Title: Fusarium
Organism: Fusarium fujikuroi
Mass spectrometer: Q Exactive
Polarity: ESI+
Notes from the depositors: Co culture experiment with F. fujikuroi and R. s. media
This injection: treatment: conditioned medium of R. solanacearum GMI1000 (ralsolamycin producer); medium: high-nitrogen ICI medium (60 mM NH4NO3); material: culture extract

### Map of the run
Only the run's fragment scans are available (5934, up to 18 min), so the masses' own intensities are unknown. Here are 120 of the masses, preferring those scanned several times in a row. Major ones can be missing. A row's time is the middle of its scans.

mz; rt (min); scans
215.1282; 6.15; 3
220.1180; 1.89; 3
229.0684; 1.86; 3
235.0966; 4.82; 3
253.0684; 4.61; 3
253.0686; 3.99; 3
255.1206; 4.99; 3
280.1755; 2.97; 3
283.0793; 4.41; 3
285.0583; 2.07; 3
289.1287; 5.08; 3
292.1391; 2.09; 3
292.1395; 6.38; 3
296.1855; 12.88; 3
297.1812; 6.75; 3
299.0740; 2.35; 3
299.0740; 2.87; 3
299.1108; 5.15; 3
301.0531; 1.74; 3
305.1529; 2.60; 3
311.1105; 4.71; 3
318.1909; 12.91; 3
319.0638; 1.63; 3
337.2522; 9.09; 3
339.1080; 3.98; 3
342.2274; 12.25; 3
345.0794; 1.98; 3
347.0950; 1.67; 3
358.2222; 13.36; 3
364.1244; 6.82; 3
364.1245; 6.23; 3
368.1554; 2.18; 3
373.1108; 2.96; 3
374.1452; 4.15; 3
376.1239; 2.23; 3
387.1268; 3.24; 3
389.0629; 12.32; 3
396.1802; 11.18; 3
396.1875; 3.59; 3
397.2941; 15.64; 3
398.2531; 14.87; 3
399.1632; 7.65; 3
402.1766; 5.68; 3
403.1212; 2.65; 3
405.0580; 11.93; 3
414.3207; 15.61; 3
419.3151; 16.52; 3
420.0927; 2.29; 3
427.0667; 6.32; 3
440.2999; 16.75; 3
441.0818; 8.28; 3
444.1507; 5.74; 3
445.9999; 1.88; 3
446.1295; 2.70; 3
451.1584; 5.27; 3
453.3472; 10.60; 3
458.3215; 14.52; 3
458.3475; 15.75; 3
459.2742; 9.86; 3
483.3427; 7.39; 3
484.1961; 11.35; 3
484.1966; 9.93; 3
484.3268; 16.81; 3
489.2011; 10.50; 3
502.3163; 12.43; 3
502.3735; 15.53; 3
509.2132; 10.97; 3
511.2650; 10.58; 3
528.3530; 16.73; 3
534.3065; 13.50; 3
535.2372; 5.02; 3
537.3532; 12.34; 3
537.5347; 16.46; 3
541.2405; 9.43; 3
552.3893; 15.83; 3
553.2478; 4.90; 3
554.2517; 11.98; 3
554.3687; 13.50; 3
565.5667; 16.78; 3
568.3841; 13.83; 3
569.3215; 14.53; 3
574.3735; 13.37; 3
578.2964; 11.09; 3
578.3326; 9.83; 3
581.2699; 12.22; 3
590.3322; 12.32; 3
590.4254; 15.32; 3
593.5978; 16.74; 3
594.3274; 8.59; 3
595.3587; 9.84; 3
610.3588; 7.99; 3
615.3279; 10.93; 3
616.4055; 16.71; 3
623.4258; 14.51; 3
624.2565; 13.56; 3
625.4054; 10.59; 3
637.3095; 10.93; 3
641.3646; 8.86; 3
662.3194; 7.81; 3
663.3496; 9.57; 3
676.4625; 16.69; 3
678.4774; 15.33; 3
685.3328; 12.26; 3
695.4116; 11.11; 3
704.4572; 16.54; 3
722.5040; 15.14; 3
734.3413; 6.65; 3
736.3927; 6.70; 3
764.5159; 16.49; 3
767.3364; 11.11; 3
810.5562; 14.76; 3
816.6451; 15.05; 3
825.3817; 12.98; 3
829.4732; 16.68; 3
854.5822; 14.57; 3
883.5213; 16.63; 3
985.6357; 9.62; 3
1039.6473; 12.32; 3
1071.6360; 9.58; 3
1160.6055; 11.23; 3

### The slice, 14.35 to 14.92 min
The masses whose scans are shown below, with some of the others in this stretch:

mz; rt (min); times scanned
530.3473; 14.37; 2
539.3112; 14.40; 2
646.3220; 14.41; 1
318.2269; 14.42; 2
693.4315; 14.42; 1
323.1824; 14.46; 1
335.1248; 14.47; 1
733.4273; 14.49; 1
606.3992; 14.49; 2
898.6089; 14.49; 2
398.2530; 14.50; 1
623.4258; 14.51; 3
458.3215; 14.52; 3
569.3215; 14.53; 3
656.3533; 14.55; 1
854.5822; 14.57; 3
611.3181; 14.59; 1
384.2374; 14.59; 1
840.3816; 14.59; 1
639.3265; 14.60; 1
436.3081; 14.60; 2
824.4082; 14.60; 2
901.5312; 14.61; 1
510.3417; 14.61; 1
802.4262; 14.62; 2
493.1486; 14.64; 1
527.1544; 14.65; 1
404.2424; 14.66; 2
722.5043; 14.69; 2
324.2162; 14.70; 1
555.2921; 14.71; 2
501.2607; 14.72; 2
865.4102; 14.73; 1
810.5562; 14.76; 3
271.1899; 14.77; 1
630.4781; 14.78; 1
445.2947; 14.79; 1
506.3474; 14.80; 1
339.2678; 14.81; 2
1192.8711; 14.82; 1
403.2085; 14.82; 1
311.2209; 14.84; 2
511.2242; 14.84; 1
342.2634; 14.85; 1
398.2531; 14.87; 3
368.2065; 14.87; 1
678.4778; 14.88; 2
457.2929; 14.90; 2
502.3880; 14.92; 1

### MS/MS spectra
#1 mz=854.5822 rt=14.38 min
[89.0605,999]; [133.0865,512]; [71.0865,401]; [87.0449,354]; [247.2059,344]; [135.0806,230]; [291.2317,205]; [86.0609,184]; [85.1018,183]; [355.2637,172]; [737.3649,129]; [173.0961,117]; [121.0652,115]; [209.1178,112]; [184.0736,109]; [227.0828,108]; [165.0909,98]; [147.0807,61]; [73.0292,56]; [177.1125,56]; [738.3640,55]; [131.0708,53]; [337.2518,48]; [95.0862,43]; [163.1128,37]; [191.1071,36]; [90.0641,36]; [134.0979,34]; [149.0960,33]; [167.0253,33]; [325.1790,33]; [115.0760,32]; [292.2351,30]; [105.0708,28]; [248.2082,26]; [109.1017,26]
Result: Tentatively CCCCCCCCCc1ccc(OCCOCCOCCOCCOCCOCCOCCOCCOCCOCCOCCOCCOCCOCCO)cc1 or a related isomer (C43H80O15, [M+NH4]+).
Possible structures for C43H80O15 [M+NH4]+ (probability):
  CCCCCCCCCc1ccc(OCCOCCOCCOCCOCCOCCOCCOCCOCCOCCOCCOCCOCCOCCO)cc1 (33%)
  CCC(C)CCC(CC)c1ccc(OCCOCCOCCOCCOCCOCCOCCOCCOCCOCCOCCOCCOCCOCCO)cc1 (6%)
  CCCCCCC(C)(C)c1ccc(OCCOCCOCCOCCOCCOCCOCCOCCOCCOCCOCCOCCOCCOCCO)cc1 (4%)
  something else (57%)
Annotated peaks:
  71.0865: C5H11+
  73.0292: C3H5O2+
  85.1018: C6H13+
  87.0449: C4H7O2+
  89.0605: C4H9O2+
  95.0862: C7H11+
  121.0652: C8H9O+
  131.0708: C6H11O3+
  133.0865: C6H13O3+
  135.0806: C9H11O+
  147.0807: C10H11O+
  165.0909: C10H13O2+
  173.0961: C12H13O+
  177.1125: C8H17O4+
  209.1178: C12H17O3+
  247.2059: C17H27O+
  291.2317: C19H31O2+
  355.2637: C24H35O2+

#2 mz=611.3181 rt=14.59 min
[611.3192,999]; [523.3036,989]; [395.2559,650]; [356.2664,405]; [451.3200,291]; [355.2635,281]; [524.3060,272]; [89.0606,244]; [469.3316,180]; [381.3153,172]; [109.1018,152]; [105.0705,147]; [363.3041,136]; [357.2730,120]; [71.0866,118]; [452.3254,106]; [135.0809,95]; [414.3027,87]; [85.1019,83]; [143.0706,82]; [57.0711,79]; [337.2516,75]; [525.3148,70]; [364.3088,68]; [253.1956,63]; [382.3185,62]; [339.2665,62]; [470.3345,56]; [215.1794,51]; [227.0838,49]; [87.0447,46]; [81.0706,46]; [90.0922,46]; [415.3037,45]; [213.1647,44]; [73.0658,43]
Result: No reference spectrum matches. No formula scored well. Low-mass fragments fit 135.0809 C9H11O+, 109.1018 C8H13+, 105.0705 C8H9+, 89.0606 C4H9O2+, 85.1019 C6H13+. Commonly read as 89.0606 (polyethylene glycol unit), though other structures fit.

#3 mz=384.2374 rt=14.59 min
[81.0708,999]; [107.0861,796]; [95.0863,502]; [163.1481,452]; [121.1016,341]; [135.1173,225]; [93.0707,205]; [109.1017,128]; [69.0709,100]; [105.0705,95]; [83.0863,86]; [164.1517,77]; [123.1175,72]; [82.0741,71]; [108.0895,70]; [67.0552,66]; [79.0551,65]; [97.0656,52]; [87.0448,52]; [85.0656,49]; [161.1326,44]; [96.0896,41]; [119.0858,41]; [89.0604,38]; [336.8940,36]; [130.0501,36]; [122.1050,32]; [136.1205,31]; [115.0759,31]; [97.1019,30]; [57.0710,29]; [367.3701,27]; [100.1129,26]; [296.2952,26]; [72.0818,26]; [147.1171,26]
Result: Ion formula probably C20H34NO6+.
Annotated peaks:
  67.0552: C5H7+
  69.0709: C5H9+
  79.0551: C6H7+
  81.0708: C6H9+
  83.0863: C6H11+
  85.0656: C5H9O+
  87.0448: C4H7O2+
  93.0707: C7H9+
  95.0863: C7H11+
  97.0656: C6H9O+
  105.0705: C8H9+
  107.0861: C8H11+
  109.1017: C8H13+
  119.0858: C9H11+
  121.1016: C9H13+
  123.1175: C9H15+
  135.1173: C10H15+
  161.1326: C12H17+
  163.1481: C12H19+

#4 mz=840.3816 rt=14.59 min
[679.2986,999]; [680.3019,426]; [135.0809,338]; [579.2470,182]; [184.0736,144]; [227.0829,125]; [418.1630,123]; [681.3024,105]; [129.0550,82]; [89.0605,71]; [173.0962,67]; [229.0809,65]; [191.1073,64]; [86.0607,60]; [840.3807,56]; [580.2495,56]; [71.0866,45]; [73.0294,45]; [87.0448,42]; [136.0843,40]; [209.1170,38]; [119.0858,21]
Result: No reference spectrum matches. No formula scored well. Low-mass fragments fit 135.0809 C9H11O+, 129.0550 C6H9O3+, 89.0605 C4H9O2+, 86.0607 C4H8NO+.

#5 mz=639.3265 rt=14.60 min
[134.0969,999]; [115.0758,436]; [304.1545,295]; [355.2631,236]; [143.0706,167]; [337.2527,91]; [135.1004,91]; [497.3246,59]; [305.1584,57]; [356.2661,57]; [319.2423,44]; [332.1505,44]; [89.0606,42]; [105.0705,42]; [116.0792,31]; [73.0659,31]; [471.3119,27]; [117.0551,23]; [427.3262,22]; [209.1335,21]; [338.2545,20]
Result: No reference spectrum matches. No formula scored well. Low-mass fragments fit 134.0969 C9H12N+, 115.0758 C6H11O2+.

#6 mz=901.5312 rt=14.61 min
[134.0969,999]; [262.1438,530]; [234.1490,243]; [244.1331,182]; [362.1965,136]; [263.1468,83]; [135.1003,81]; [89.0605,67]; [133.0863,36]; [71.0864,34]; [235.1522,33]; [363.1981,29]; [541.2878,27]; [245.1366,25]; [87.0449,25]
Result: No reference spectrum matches. No formula scored well. Low-mass fragments fit 134.0969 C9H12N+, 89.0605 C4H9O2+.

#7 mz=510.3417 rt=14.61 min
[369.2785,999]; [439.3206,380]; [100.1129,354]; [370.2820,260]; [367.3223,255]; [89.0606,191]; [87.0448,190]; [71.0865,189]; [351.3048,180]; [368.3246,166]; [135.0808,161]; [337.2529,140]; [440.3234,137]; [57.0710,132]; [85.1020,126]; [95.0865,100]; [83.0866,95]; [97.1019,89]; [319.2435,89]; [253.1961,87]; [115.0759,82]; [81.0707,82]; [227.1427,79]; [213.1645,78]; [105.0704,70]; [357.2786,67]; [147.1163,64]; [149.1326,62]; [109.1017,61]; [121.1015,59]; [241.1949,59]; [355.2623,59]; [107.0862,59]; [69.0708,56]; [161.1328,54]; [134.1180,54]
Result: Ion formula probably C28H48NO7+.
Annotated peaks:
  57.0710: C4H9+
  69.0708: C5H9+
  71.0865: C5H11+
  81.0707: C6H9+
  83.0866: C6H11+
  85.1020: C6H13+
  87.0448: C4H7O2+
  95.0865: C7H11+
  97.1019: C7H13+
  105.0704: C8H9+
  107.0862: C8H11+
  109.1017: C8H13+
  115.0759: C6H11O2+
  121.1015: C9H13+
  135.0808: C9H11O+
  149.1326: C11H17+
  161.1328: C12H17+
  213.1645: C16H21+
  241.1949: C18H25+
  253.1961: C19H25+
  351.3048: C26H39+
  357.2786: C24H37O2+
  367.3223: C23H43O3+
  369.2785: C25H37O2+

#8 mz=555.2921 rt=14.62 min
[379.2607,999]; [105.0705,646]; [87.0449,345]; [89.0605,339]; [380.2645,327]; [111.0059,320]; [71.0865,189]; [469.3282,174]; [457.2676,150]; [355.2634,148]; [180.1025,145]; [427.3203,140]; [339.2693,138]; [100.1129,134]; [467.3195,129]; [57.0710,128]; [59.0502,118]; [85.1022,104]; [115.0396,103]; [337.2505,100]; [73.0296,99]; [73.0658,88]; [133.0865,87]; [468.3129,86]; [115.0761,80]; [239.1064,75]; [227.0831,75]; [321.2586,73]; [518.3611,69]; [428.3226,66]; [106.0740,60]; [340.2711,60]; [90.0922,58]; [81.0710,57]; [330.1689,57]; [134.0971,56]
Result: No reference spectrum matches. No formula scored well. Neutral losses: C6H8O6 to 379.2607. Low-mass fragments fit 134.0971 C9H12N+, 133.0865 C6H13O3+, 115.0761 C6H11O2+, 115.0396 C5H7O3+, 105.0705 C8H9+, 100.1129 C6H14N+, 90.0922 C4H12NO+, 89.0605 C4H9O2+, 87.0449 C4H7O2+, 85.1022 C6H13+. Commonly read as 89.0605 (polyethylene glycol unit), though other structures fit.

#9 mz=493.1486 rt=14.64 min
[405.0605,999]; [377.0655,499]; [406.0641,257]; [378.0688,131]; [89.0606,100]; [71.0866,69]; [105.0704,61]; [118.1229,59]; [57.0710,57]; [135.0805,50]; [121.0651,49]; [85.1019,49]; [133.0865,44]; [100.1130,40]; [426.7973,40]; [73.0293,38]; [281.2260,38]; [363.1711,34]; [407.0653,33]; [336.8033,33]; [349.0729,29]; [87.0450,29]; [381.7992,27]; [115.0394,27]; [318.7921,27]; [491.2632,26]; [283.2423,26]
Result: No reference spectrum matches. No formula scored well. Low-mass fragments fit 118.1229 C6H16NO+, 105.0704 C8H9+, 89.0606 C4H9O2+.

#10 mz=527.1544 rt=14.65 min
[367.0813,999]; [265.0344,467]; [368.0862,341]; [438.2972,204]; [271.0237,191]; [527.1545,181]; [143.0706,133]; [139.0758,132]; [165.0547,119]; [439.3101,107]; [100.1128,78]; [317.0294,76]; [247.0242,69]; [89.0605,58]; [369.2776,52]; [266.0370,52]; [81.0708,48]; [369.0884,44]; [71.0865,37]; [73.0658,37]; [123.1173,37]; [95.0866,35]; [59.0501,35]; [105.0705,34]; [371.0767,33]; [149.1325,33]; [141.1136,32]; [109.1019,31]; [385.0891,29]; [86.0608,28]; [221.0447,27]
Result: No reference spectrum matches. No formula scored well. Low-mass fragments fit 100.1128 C6H14N+, 89.0605 C4H9O2+.

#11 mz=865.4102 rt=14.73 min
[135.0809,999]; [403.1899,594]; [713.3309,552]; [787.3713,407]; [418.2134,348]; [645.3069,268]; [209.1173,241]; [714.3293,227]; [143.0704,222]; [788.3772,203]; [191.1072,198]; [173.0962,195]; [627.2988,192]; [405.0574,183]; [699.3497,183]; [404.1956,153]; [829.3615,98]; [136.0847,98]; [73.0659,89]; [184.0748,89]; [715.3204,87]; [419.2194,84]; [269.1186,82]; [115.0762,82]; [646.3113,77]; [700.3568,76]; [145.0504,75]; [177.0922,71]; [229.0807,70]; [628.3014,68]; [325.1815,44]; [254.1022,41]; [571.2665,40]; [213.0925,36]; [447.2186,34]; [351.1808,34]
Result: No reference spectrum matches. No formula scored well. Low-mass fragments fit 135.0809 C9H11O+, 115.0762 C6H11O2+.

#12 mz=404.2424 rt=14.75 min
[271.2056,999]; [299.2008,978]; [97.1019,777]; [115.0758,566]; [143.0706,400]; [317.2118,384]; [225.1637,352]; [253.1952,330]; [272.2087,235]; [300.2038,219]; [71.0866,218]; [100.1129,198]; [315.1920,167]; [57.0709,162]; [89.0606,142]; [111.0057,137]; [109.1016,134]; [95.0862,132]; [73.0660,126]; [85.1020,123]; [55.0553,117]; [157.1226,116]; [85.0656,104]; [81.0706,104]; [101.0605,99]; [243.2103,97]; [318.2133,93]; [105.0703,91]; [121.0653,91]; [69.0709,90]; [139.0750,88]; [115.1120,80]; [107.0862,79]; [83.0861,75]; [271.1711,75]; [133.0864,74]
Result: Ion formula probably C23H34NO5+.
Annotated peaks:
  55.0553: C4H7+
  57.0709: C4H9+
  69.0709: C5H9+
  71.0866: C5H11+
  73.0660: C4H9O+
  81.0706: C6H9+
  83.0861: C6H11+
  85.0656: C5H9O+
  85.1020: C6H13+
  95.0862: C7H11+
  97.1019: C7H13+
  100.1129: C6H14N+
  101.0605: C5H9O2+
  105.0703: C8H9+
  107.0862: C8H11+
  109.1016: C8H13+
  115.0758: C6H11O2+
  115.1120: C7H15O+
  121.0653: C8H9O+
  139.0750: C8H11O2+
  157.1226: C9H17O2+
  225.1637: C17H21+
  253.1952: C19H25+
  271.1711: C18H23O2+
  271.2056: C19H27O+
  299.2008: C20H27O2+
  317.2118: C20H29O3+ (C3H5NO2 lost)

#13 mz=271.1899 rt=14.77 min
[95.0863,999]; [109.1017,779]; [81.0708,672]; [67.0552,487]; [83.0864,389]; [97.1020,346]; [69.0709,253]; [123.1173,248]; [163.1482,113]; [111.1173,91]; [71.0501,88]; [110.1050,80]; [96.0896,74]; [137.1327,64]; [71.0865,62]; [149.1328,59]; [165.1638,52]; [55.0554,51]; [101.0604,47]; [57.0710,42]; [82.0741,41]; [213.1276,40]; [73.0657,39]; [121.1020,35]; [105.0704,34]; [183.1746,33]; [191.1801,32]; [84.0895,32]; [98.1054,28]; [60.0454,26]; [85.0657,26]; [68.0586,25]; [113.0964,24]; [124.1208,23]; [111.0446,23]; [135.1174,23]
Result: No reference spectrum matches. Tentative formulas, best first: C15H27O4+, score 0.78. The first would be C15H26O4 as [M+H]+. Assuming C15H27O4+: assigned ions: 165.1638 C12H21+, 163.1482 C12H19+, 149.1328 C11H17+, 137.1327 C10H17+, 123.1173 C9H15+, 111.1173 C8H15+, 109.1017 C8H13+, 101.0604 C5H9O2+, 97.1020 C7H13+, 95.0863 C7H11+, 83.0864 C6H11+, 81.0708 C6H9+, 71.0865 C5H11+, 71.0501 C4H7O+, 69.0709 C5H9+, 67.0552 C5H7+, 57.0710 C4H9+, 55.0554 C4H7+.

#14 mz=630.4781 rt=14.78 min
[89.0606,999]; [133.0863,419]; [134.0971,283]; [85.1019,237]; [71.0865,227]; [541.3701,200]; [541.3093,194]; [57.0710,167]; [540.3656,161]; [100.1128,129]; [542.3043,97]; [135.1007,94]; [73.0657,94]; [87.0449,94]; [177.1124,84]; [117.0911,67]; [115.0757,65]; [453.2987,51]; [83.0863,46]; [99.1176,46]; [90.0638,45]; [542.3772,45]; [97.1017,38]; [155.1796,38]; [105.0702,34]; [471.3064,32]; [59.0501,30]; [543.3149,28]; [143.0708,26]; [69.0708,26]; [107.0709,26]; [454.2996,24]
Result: The ion is C31H68NO11+.
Annotated peaks:
  57.0710: C4H9+
  71.0865: C5H11+
  73.0657: C4H9O+
  83.0863: C6H11+
  85.1019: C6H13+
  87.0449: C4H7O2+
  89.0606: C4H9O2+
  99.1176: C7H15+
  115.0757: C6H11O2+
  117.0911: C6H13O2+
  133.0863: C6H13O3+
  177.1124: C8H17O4+

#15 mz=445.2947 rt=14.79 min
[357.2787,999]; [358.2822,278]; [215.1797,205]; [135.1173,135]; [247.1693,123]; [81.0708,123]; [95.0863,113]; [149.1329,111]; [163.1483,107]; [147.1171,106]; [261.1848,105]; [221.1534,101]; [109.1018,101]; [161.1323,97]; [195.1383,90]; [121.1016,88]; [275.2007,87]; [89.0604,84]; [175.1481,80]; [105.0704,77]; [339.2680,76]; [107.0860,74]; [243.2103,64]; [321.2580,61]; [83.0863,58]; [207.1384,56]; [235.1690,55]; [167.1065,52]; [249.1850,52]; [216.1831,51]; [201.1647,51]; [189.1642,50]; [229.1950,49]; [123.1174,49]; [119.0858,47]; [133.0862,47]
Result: Ion formula probably C27H41O5+. This spectrum alone may not be enough to confirm it.
Annotated peaks:
  81.0708: C6H9+
  83.0863: C6H11+
  95.0863: C7H11+
  105.0704: C8H9+
  107.0860: C8H11+
  109.1018: C8H13+
  119.0858: C9H11+
  121.1016: C9H13+
  123.1174: C9H15+
  135.1173: C10H15+
  147.1171: C11H15+
  149.1329: C11H17+
  161.1323: C12H17+
  163.1483: C12H19+
  167.1065: C10H15O2+
  175.1481: C13H19+
  189.1642: C14H21+
  195.1383: C12H19O2+
  201.1647: C15H21+
  207.1384: C13H19O2+
  215.1797: C16H23+
  221.1534: C14H21O2+
  229.1950: C17H25+
  235.1690: C15H23O2+
  247.1693: C16H23O2+
  249.1850: C16H25O2+
  261.1848: C17H25O2+
  275.2007: C18H27O2+
  321.2580: C24H33+
  339.2680: C24H35O+
  357.2787: C24H37O2+ (C3H4O3 lost)

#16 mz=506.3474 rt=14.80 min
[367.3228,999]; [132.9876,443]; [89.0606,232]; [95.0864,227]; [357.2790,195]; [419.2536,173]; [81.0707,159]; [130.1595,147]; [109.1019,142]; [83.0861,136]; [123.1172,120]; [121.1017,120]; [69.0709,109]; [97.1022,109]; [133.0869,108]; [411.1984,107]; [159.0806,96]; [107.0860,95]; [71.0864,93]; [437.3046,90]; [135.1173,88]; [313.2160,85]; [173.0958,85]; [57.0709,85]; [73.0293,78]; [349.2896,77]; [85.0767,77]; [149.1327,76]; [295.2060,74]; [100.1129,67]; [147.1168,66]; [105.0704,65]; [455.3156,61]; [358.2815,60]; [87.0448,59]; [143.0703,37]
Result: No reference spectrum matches. No formula scored well. Low-mass fragments fit 149.1327 C11H17+, 147.1168 C11H15+, 135.1173 C10H15+, 133.0869 C6H13O3+, 130.1595 C8H20N+, 123.1172 C9H15+, 121.1017 C9H13+, 109.1019 C8H13+, 107.0860 C8H11+, 105.0704 C8H9+, 100.1129 C6H14N+, 97.1022 C7H13+, 95.0864 C7H11+, 89.0606 C4H9O2+, 87.0448 C4H7O2+, 85.0767 C4H9N2+, 83.0861 C6H11+, 81.0707 C6H9+, 73.0293 C3H5O2+, 71.0864 C5H11+. Commonly read as 89.0606 (polyethylene glycol unit), though other structures fit.

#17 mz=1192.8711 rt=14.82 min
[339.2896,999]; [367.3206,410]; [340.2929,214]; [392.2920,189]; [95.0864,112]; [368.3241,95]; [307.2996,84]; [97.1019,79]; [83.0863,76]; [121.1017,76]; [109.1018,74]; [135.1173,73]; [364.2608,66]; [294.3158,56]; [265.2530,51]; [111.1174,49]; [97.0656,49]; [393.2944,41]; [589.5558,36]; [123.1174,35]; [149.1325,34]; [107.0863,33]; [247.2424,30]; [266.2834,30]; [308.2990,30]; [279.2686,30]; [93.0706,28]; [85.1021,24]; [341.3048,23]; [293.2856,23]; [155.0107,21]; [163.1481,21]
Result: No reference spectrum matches. No formula scored well. Low-mass fragments fit 135.1173 C10H15+, 121.1017 C9H13+, 109.1018 C8H13+, 97.1019 C7H13+, 95.0864 C7H11+, 83.0863 C6H11+.

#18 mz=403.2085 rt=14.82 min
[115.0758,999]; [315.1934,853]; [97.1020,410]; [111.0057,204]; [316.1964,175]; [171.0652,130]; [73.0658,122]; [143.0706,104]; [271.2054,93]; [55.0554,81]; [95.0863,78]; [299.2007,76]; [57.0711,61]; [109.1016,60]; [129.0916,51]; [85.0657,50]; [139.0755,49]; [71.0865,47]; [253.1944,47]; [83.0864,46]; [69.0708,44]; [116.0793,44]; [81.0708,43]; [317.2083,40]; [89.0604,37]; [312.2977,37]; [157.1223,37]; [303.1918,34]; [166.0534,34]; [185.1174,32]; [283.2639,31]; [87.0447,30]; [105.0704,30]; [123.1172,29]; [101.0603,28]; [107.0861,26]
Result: Ion formula probably C21H32NaO6+.
Annotated peaks:
  57.0711: C4H9+
  69.0708: C5H9+
  71.0865: C5H11+
  73.0658: C4H9O+
  81.0708: C6H9+
  83.0864: C6H11+
  85.0657: C5H9O+
  95.0863: C7H11+
  97.1020: C7H13+
  109.1016: C8H13+
  111.0057: C3H4NaO3+
  115.0758: C6H11O2+
  129.0916: C7H13O2+
  139.0755: C8H11O2+
  171.0652: C8H11O4+
  271.2054: C19H27O+
  299.2007: C20H27O2+
  315.1934: C18H28NaO3+ (C3H4O3 lost)

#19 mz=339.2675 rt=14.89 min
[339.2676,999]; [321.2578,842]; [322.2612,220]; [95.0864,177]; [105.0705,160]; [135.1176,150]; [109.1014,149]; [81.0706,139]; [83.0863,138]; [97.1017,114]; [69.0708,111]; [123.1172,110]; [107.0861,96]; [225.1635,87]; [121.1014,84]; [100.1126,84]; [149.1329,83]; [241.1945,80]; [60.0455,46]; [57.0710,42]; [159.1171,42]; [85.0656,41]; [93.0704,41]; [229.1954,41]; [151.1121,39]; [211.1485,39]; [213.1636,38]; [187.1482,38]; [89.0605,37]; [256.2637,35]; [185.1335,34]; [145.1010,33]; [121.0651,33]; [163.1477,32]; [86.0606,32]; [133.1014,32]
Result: Ion formula probably C24H35O+.
Annotated peaks:
  57.0710: C4H9+
  69.0708: C5H9+
  81.0706: C6H9+
  83.0863: C6H11+
  85.0656: C5H9O+
  93.0704: C7H9+
  95.0864: C7H11+
  97.1017: C7H13+
  105.0705: C8H9+
  107.0861: C8H11+
  109.1014: C8H13+
  121.1014: C9H13+
  123.1172: C9H15+
  135.1176: C10H15+
  149.1329: C11H17+
  151.1121: C10H15O+
  159.1171: C12H15+
  185.1335: C14H17+
  187.1482: C14H19+
  211.1485: C16H19+
  213.1636: C16H21+
  229.1954: C17H25+
  321.2578: C24H33+ (H2O lost)
  339.2676: C24H35O+ precursor

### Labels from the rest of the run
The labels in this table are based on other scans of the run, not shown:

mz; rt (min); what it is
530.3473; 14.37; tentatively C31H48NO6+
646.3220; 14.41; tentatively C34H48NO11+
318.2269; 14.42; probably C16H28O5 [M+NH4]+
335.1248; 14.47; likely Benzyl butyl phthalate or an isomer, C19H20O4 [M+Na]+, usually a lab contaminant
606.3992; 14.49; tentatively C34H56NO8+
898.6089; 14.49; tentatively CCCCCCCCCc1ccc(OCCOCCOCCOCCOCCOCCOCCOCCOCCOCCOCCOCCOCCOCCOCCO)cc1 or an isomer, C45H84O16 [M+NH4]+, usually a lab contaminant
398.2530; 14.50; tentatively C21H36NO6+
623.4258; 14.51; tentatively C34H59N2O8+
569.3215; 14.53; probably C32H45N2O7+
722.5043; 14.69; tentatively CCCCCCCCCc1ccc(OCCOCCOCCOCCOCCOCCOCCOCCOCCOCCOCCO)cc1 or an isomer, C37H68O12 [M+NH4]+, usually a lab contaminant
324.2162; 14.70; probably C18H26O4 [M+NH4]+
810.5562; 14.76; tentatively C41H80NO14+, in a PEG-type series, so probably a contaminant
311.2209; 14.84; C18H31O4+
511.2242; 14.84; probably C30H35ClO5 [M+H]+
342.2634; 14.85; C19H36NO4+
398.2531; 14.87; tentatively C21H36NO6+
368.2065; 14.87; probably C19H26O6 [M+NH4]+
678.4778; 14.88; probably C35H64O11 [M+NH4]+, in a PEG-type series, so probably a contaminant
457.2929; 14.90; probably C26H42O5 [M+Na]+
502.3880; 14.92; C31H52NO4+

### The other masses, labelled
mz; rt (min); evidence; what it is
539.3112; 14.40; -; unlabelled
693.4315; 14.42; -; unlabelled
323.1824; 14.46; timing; probably [M+Na]+ of the molecule that gives 318.2269 (C16H28O5)
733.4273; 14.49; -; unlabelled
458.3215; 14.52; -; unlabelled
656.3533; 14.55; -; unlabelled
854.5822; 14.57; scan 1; tentatively CCCCCCCCCc1ccc(OCCOCCOCCOCCOCCOCCOCCOCCOCCOCCOCCOCCOCCOCCO)cc1 or an isomer, C43H80O15 [M+NH4]+, usually a lab contaminant
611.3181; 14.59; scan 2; unlabelled
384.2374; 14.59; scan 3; tentatively C20H34NO6+
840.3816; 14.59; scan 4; unlabelled
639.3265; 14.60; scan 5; unlabelled
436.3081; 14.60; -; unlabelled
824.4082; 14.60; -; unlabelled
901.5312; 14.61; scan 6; unlabelled
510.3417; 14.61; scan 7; tentatively C28H48NO7+
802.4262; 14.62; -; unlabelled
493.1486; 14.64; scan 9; unlabelled
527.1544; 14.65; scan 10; unlabelled
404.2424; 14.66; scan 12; tentatively C23H34NO5+
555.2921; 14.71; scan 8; unlabelled
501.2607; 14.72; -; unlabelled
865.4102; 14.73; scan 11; unlabelled
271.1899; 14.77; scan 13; unlabelled
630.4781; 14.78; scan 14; C31H68NO11+
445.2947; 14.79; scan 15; tentatively C27H41O5+
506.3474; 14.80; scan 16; unlabelled
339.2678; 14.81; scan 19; tentatively C24H35O+
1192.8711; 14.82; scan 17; unlabelled
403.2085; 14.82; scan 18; tentatively C21H32NaO6+

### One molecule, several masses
- At 14.42 min, 2 masses probably come from one molecule, C16H28O5: 318.2269 [M+NH4]+ and 323.1824 [M+Na]+.